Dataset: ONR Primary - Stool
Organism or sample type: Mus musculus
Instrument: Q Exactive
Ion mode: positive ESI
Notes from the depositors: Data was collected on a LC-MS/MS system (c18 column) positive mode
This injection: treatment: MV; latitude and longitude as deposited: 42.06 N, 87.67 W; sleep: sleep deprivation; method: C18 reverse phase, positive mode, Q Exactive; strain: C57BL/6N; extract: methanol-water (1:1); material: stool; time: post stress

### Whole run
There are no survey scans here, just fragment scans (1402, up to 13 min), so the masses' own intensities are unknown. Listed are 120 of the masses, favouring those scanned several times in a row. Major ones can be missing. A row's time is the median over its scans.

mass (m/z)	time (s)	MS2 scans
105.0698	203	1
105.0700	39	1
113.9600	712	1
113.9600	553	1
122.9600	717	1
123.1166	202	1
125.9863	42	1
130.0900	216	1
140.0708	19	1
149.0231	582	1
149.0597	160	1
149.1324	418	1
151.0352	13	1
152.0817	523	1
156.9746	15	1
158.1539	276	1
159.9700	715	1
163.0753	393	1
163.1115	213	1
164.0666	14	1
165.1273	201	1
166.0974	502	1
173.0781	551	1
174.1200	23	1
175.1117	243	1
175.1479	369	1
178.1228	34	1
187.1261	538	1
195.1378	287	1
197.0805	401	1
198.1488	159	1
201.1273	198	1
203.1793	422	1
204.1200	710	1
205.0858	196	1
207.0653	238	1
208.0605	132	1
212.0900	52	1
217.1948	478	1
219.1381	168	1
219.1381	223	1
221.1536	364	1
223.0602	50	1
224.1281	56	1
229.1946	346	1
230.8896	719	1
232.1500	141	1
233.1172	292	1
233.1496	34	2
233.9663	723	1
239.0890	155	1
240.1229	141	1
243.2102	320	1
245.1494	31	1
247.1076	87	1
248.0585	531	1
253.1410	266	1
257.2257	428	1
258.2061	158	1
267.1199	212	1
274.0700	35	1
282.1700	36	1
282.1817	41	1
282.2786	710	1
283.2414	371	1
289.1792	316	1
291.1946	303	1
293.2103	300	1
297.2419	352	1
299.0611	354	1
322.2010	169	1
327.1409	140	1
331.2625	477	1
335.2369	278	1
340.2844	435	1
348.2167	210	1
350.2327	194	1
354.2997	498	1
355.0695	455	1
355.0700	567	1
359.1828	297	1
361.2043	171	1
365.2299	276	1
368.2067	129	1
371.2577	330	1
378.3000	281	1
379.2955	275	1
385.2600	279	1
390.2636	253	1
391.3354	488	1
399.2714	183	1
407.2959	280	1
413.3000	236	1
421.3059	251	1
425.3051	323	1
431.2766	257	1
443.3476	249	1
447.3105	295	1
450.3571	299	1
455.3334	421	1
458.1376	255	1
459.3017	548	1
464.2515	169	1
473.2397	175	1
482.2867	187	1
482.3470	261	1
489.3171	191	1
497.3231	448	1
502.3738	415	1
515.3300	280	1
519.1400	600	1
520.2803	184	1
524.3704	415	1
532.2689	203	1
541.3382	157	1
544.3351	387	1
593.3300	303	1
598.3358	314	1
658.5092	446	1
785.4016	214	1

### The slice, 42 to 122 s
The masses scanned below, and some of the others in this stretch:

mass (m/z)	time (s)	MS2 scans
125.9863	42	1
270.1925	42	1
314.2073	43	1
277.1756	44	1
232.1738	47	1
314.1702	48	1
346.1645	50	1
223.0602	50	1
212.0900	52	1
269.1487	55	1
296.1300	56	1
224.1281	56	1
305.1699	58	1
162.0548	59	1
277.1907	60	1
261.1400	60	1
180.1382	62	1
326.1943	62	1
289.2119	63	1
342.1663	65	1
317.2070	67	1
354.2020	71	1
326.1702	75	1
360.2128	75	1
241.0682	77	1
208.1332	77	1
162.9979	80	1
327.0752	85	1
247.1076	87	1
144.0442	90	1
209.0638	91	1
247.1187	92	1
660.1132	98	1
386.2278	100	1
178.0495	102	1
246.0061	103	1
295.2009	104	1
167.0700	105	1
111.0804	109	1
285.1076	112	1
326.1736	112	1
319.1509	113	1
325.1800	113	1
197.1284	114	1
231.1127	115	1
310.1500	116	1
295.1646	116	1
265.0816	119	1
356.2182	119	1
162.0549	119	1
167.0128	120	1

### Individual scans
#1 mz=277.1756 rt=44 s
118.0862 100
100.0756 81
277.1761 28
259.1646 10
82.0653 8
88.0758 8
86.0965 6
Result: C12H25N2O5+; most likely C12H24N2O5 as [M+H]+. No structure assigned. (p = 1.00). Likely class: Carboxylic acids and derivatives.
Peak formulas, by exact mass:
  82.0653 = C5H8N+
  86.0965 = C5H12N+
  88.0758 = C4H10NO+
  100.0756 = C5H10NO+
  118.0862 = C5H12NO2+
  259.1646 = C12H23N2O4+ loss of H2O
  277.1761 = C12H25N2O5+ precursor

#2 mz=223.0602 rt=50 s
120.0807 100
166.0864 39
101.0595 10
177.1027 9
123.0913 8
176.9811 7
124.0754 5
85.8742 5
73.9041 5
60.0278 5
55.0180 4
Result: By mass alone: 101.0595 C5H9O2+.

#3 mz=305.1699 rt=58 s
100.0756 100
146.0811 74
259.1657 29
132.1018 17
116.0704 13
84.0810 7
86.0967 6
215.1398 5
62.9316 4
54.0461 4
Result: C13H25N2O6+; most likely C13H24N2O6 as [M+H]+. No structure assigned. (p = 0.99). Likely class: Carboxylic acids and derivatives.
Peak formulas, by exact mass:
  84.0810 = C5H10N+
  86.0967 = C5H12N+
  100.0756 = C5H10NO+
  116.0704 = C5H10NO2+
  132.1018 = C6H14NO2+
  146.0811 = C6H12NO3+
  215.1398 = C10H19N2O3+ loss of C3H6O3
  259.1657 = C12H23N2O4+ loss of CH2O2
Ranked candidates for C13H24N2O6 [M+H]+:
  CCC(C)C(NC(=O)C(NC(C)C(=O)O)C(C)O)C(=O)O (in silico): 0.05
  CCC(C)C(NC(=O)C(C)NC(C(=O)O)C(C)O)C(=O)O (in silico): 0.05
  something else: 0.90

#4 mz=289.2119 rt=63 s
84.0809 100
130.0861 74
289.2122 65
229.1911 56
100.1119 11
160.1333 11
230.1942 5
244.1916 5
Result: C14H29N2O4+; most likely C14H28N2O4 as [M+H]+. No structure assigned. (p = 0.96).
Peak formulas, by exact mass:
  84.0809 = C5H10N+
  100.1119 = C6H14N+
  130.0861 = C6H12NO2+
  160.1333 = C8H18NO2+
  229.1911 = C12H25N2O2+ loss of C2H4O2
  244.1916 = C13H26NO3+ loss of CH3NO
  289.2122 = C14H29N2O4+ precursor

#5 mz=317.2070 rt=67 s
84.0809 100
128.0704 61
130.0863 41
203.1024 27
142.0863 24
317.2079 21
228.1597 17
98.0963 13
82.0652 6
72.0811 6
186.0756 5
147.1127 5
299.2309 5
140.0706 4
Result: C15H29N2O5+; most likely C15H28N2O5 as [M+H]+. No structure assigned. (p = 0.87). Likely class: Carboxylic acids and derivatives.
Peak formulas, by exact mass:
  72.0811 = C4H10N+
  82.0652 = C5H8N+
  84.0809 = C5H10N+
  98.0963 = C6H12N+
  128.0704 = C6H10NO2+
  130.0863 = C6H12NO2+
  140.0706 = C7H10NO2+
  142.0863 = C7H12NO2+
  147.1127 = C6H15N2O2+
  186.0756 = C8H12NO4+
  203.1024 = C8H15N2O4+
  228.1597 = C12H22NO3+ loss of C3H7NO2
  317.2079 = C15H29N2O5+ precursor

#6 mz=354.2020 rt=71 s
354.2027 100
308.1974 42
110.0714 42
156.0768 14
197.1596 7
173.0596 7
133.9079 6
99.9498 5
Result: C17H28N3O5+; most likely C17H27N3O5 as [M+H]+. No structure assigned. (p = 0.97). Likely class: Carboxylic acids and derivatives.
Peak formulas, by exact mass:
  110.0714 = C5H8N3+
  156.0768 = C6H10N3O2+
  173.0596 = C11H9O2+
  308.1974 = C16H26N3O3+ loss of CH2O2
  354.2027 = C17H28N3O5+ precursor
Ranked candidates for C17H27N3O5 [M+H]+:
  O=C(O)CCCCCCCCCC(=O)NC(Cc1cnc[nH]1)C(=O)O (in silico): 0.15
  CCCCCC1OC(O)CC1n1cnc(CC(NC(C)=O)C(=O)O)c1: 0.05
  something else: 0.80

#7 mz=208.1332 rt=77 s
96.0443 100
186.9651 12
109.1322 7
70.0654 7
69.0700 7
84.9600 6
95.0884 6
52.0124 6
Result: The ion is C12H18NO2+. (p = 0.99).
Peak formulas, by exact mass:
  69.0700 = C5H9+
  70.0654 = C4H8N+
  96.0443 = C5H6NO+

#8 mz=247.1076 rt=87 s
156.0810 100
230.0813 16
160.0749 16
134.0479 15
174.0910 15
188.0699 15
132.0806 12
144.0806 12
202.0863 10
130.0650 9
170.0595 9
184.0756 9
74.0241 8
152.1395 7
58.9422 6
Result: C13H15N2O3+; most likely C13H14N2O3 as [M+H]+. No structure assigned. (p = 0.94).
Peak formulas, by exact mass:
  74.0241 = C2H4NO2+
  130.0650 = C9H8N+
  132.0806 = C9H10N+
  134.0479 = C7H6N2O+•
  144.0806 = C10H10N+
  156.0810 = C11H10N+ loss of C2H5NO3
  160.0749 = C10H10NO+ loss of C3H5NO2
  170.0595 = C11H8NO+ loss of C2H7NO2
  174.0910 = C11H12NO+ loss of C2H3NO2
  184.0756 = C12H10NO+ loss of CH5NO2
  188.0699 = C11H10NO2+ loss of C2H5NO
  202.0863 = C12H12NO2+ loss of CH3NO
  230.0813 = C13H12NO3+ loss of NH3
Ranked candidates for C13H14N2O3 [M+H]+:
  O=C(O)C1Cc2c([nH]c3ccccc23)C(CO)N1: 0.36
  N-Acetyltryptophan, CC(=O)NC(Cc1c[nH]c2ccccc12)C(=O)O: 0.04
  something else: 0.60

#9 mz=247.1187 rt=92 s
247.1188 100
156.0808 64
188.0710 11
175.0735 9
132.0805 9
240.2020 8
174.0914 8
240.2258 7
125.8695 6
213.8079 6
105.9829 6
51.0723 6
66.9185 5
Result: Formula candidates: C12H15N4O2+, score 0.79. Assuming C12H15N4O2+: fragment formulas: 188.0710 C11H10NO2+, 174.0914 C11H12NO+, 156.0808 C11H10N+, 132.0805 C9H10N+.

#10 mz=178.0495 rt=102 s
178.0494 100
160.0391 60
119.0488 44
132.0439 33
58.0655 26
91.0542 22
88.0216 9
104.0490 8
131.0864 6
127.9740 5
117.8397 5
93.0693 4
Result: The ion is C9H8NO3+. (p = 0.99).
Peak formulas, by exact mass:
  91.0542 = C7H7+ loss of C2HNO3
  104.0490 = C7H6N+ loss of C2H2O3
  119.0488 = C8H7O+ loss of CHNO2
  132.0439 = C8H6NO+ loss of CH2O2
  160.0391 = C9H6NO2+ loss of H2O
  178.0494 = C9H8NO3+ precursor

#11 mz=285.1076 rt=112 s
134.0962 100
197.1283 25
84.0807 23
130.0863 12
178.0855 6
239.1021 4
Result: C12H17N2O6+ fits the precursor's mass; [M+H]+ of C12H16N2O6. Structure not assigned.
Peak formulas, by exact mass:
  84.0807 = C5H10N+
  130.0863 = C6H12NO2+
  134.0962 = C9H12N+
  178.0855 = C10H12NO2+
  197.1283 = C10H17N2O2+ loss of C2O4
  239.1021 = C11H15N2O4+ loss of CH2O2

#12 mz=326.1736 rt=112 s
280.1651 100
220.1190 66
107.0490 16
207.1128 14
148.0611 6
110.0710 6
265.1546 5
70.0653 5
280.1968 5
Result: By mass alone: 110.0710 C5H8N3+, 107.0490 C7H7O+.

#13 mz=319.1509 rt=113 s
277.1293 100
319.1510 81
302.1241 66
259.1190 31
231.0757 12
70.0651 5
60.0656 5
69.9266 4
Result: Tentative composition C14H19N6O3+. (p = 0.77).
Peak formulas, by exact mass:
  70.0651 = C4H8N+
  231.0757 = C12H11N2O3+ loss of C2H8N4
  259.1190 = C13H15N4O2+ loss of CH4N2O
  277.1293 = C13H17N4O3+ loss of CH2N2
  302.1241 = C14H16N5O3+ loss of NH3
  319.1510 = C14H19N6O3+ precursor

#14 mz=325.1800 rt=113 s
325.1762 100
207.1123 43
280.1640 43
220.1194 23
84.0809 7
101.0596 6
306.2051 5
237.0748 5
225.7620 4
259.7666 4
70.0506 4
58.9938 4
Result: By mass alone: 101.0596 C5H9O2+, 84.0809 C5H10N+.

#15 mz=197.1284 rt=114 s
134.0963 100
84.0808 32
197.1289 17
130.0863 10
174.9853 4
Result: [M+H]+ of C10H16N2O2, probably alpha-Amino-1H-pyrrole-1-hexanoic acid, NC(CCCCn1cccc1)C(=O)O. (p = 0.72). Likely class: Carboxylic acids and derivatives.
Peak formulas, by exact mass:
  84.0808 = C5H10N+
  130.0863 = C6H12NO2+ loss of C4H5N
  134.0963 = C9H12N+ loss of CH5NO2
  197.1289 = C10H17N2O2+ precursor
Ranked candidates for C10H16N2O2 [M+H]+:
  alpha-Amino-1H-pyrrole-1-hexanoic acid, NC(CCCCn1cccc1)C(=O)O: 0.72
  something else: 0.28

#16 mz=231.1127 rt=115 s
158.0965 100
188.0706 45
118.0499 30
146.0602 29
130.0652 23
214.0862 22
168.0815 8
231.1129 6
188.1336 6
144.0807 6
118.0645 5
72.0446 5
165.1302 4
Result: Level 3: C13H14N2O2 | [M+H]+ | Tetrahydroharman-3-carboxylic acid or isomer | C1c2c([nH]c3ccccc23)C(C)NC1C(=O)O. (Harmala alkaloids).
Peak formulas, by exact mass:
  130.0652 = C9H8N+
  144.0807 = C10H10N+ loss of C3H5NO2
  146.0602 = C9H8NO+ loss of C4H7NO
  158.0965 = C11H12N+ loss of C2H3NO2
  168.0815 = C12H10N+ loss of CH5NO2
  188.0706 = C11H10NO2+ loss of C2H5N
  214.0862 = C13H12NO2+ loss of NH3
  231.1129 = C13H15N2O2+ precursor

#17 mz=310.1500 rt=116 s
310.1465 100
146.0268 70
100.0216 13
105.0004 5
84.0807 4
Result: By mass alone: 84.0807 C5H10N+. Formula candidates: C13H28NO3S2+, score 0.16.

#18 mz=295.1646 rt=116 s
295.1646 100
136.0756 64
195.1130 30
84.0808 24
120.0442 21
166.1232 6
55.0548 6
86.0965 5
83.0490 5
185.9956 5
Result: C15H23N2O4+; most likely C15H22N2O4 as [M+H]+. No structure assigned. (p = 0.71). Likely class: Carboxylic acids and derivatives.
Peak formulas, by exact mass:
  55.0548 = C4H7+
  83.0490 = C5H7O+
  84.0808 = C5H10N+
  86.0965 = C5H12N+
  120.0442 = C7H6NO+
  136.0756 = C8H10NO+
  166.1232 = C10H16NO+
  195.1130 = C10H15N2O2+
  295.1646 = C15H23N2O4+ precursor
Ranked candidates for C15H22N2O4 [M+H]+:
  2-(6-aminohexanoylamino)-3-(4-hydroxyphenyl)propanoic acid, NCCCCCC(=O)NC(Cc1ccc(O)cc1)C(=O)O: 0.12
  something else: 0.88

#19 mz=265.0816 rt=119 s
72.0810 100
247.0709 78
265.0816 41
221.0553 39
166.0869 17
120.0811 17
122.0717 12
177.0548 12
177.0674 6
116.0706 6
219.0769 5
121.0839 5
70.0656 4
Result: C12H13N2O5+; most likely C12H12N2O5 as [M+H]+. No structure assigned. (p = 0.75).
Peak formulas, by exact mass:
  70.0656 = C4H8N+
  120.0811 = C8H10N+
  122.0717 = C8H10O+•
  166.0869 = C9H12NO2+ loss of C3HNO3
  177.0548 = C10H9O3+ loss of C2H4N2O2
  219.0769 = C11H11N2O3+ loss of CH2O2
  221.0553 = C10H9N2O4+ loss of C2H4O
  247.0709 = C12H11N2O4+ loss of H2O
  265.0816 = C12H13N2O5+ precursor
Ranked candidates for C12H12N2O5 [M+H]+:
  temodox, Cc1c(C(=O)OCCO)[n+]([O-])c2ccccc2[n+]1[O-]: 0.34
  CC(O)n1cc(C(=O)O)c(=O)c2ccc(CO)nc21 (in silico): 0.03
  something else: 0.63

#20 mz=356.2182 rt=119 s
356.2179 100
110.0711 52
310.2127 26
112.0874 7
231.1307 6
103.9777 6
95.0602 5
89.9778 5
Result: C17H30N3O5+; most likely C17H29N3O5 as [M+H]+. No structure assigned. A better scan would help confirm this. (p = 0.76).
Peak formulas, by exact mass:
  95.0602 = C5H7N2+
  110.0711 = C5H8N3+
  112.0874 = C5H10N3+
  310.2127 = C16H28N3O3+ loss of CH2O2
  356.2179 = C17H30N3O5+ precursor

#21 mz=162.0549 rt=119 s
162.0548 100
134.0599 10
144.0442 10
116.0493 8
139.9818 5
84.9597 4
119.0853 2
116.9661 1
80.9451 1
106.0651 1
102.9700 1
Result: C9H8NO2+; most likely C9H7NO2 as [M+H]+. No structure assigned. (p = 0.86).
Peak formulas, by exact mass:
  106.0651 = C7H8N+ loss of C2O2
  116.0493 = C8H6N+ loss of CH2O2
  134.0599 = C8H8NO+ loss of CO
  144.0442 = C9H6NO+ loss of H2O
  162.0548 = C9H8NO2+ precursor

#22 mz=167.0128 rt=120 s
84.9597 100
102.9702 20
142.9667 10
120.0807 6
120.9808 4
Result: Reads as inorganic or metal-containing ion. (p = 0.80)

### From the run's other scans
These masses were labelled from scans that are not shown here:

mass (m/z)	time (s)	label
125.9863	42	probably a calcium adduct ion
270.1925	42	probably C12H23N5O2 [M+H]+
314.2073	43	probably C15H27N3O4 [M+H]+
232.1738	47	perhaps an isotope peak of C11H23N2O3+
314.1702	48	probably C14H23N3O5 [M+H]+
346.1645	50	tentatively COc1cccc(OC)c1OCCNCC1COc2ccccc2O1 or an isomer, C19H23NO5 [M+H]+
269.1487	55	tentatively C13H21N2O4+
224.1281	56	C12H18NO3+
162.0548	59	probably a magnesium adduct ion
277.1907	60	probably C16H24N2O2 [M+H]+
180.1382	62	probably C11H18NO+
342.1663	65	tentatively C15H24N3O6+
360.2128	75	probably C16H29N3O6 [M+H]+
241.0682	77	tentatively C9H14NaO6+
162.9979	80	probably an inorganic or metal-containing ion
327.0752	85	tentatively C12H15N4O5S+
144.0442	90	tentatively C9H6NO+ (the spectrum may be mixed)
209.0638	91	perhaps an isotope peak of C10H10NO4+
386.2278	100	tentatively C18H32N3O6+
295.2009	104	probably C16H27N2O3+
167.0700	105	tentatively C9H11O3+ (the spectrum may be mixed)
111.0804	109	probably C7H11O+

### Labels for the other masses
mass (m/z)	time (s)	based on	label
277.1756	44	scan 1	probably C12H24N2O5 [M+H]+
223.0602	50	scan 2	unassigned
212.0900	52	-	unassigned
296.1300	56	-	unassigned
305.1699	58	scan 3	probably C13H24N2O6 [M+H]+
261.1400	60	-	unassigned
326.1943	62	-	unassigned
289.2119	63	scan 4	probably C14H28N2O4 [M+H]+
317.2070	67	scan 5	probably C15H28N2O5 [M+H]+
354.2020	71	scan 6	probably C17H27N3O5 [M+H]+
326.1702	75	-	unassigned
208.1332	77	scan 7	C12H18NO2+
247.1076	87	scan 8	probably C13H14N2O3 [M+H]+
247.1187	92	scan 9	unassigned
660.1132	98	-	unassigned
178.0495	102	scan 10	C9H8NO3+
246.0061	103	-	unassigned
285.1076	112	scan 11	probably C12H16N2O6 [M+H]+
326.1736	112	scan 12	unassigned
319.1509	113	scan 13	tentatively C14H19N6O3+
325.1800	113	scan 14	unassigned
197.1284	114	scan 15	likely alpha-Amino-1H-pyrrole-1-hexanoic acid, C10H16N2O2 [M+H]+
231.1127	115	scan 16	tentatively Tetrahydroharman-3-carboxylic acid or an isomer, C13H14N2O2 [M+H]+
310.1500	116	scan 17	unassigned
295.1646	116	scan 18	probably C15H22N2O4 [M+H]+
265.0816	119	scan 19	probably C12H12N2O5 [M+H]+
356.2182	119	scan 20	probably C17H29N3O5 [M+H]+
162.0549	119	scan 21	probably C9H7NO2 [M+H]+
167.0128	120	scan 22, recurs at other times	probably an inorganic or metal-containing ion (perhaps background, or a peak's tail)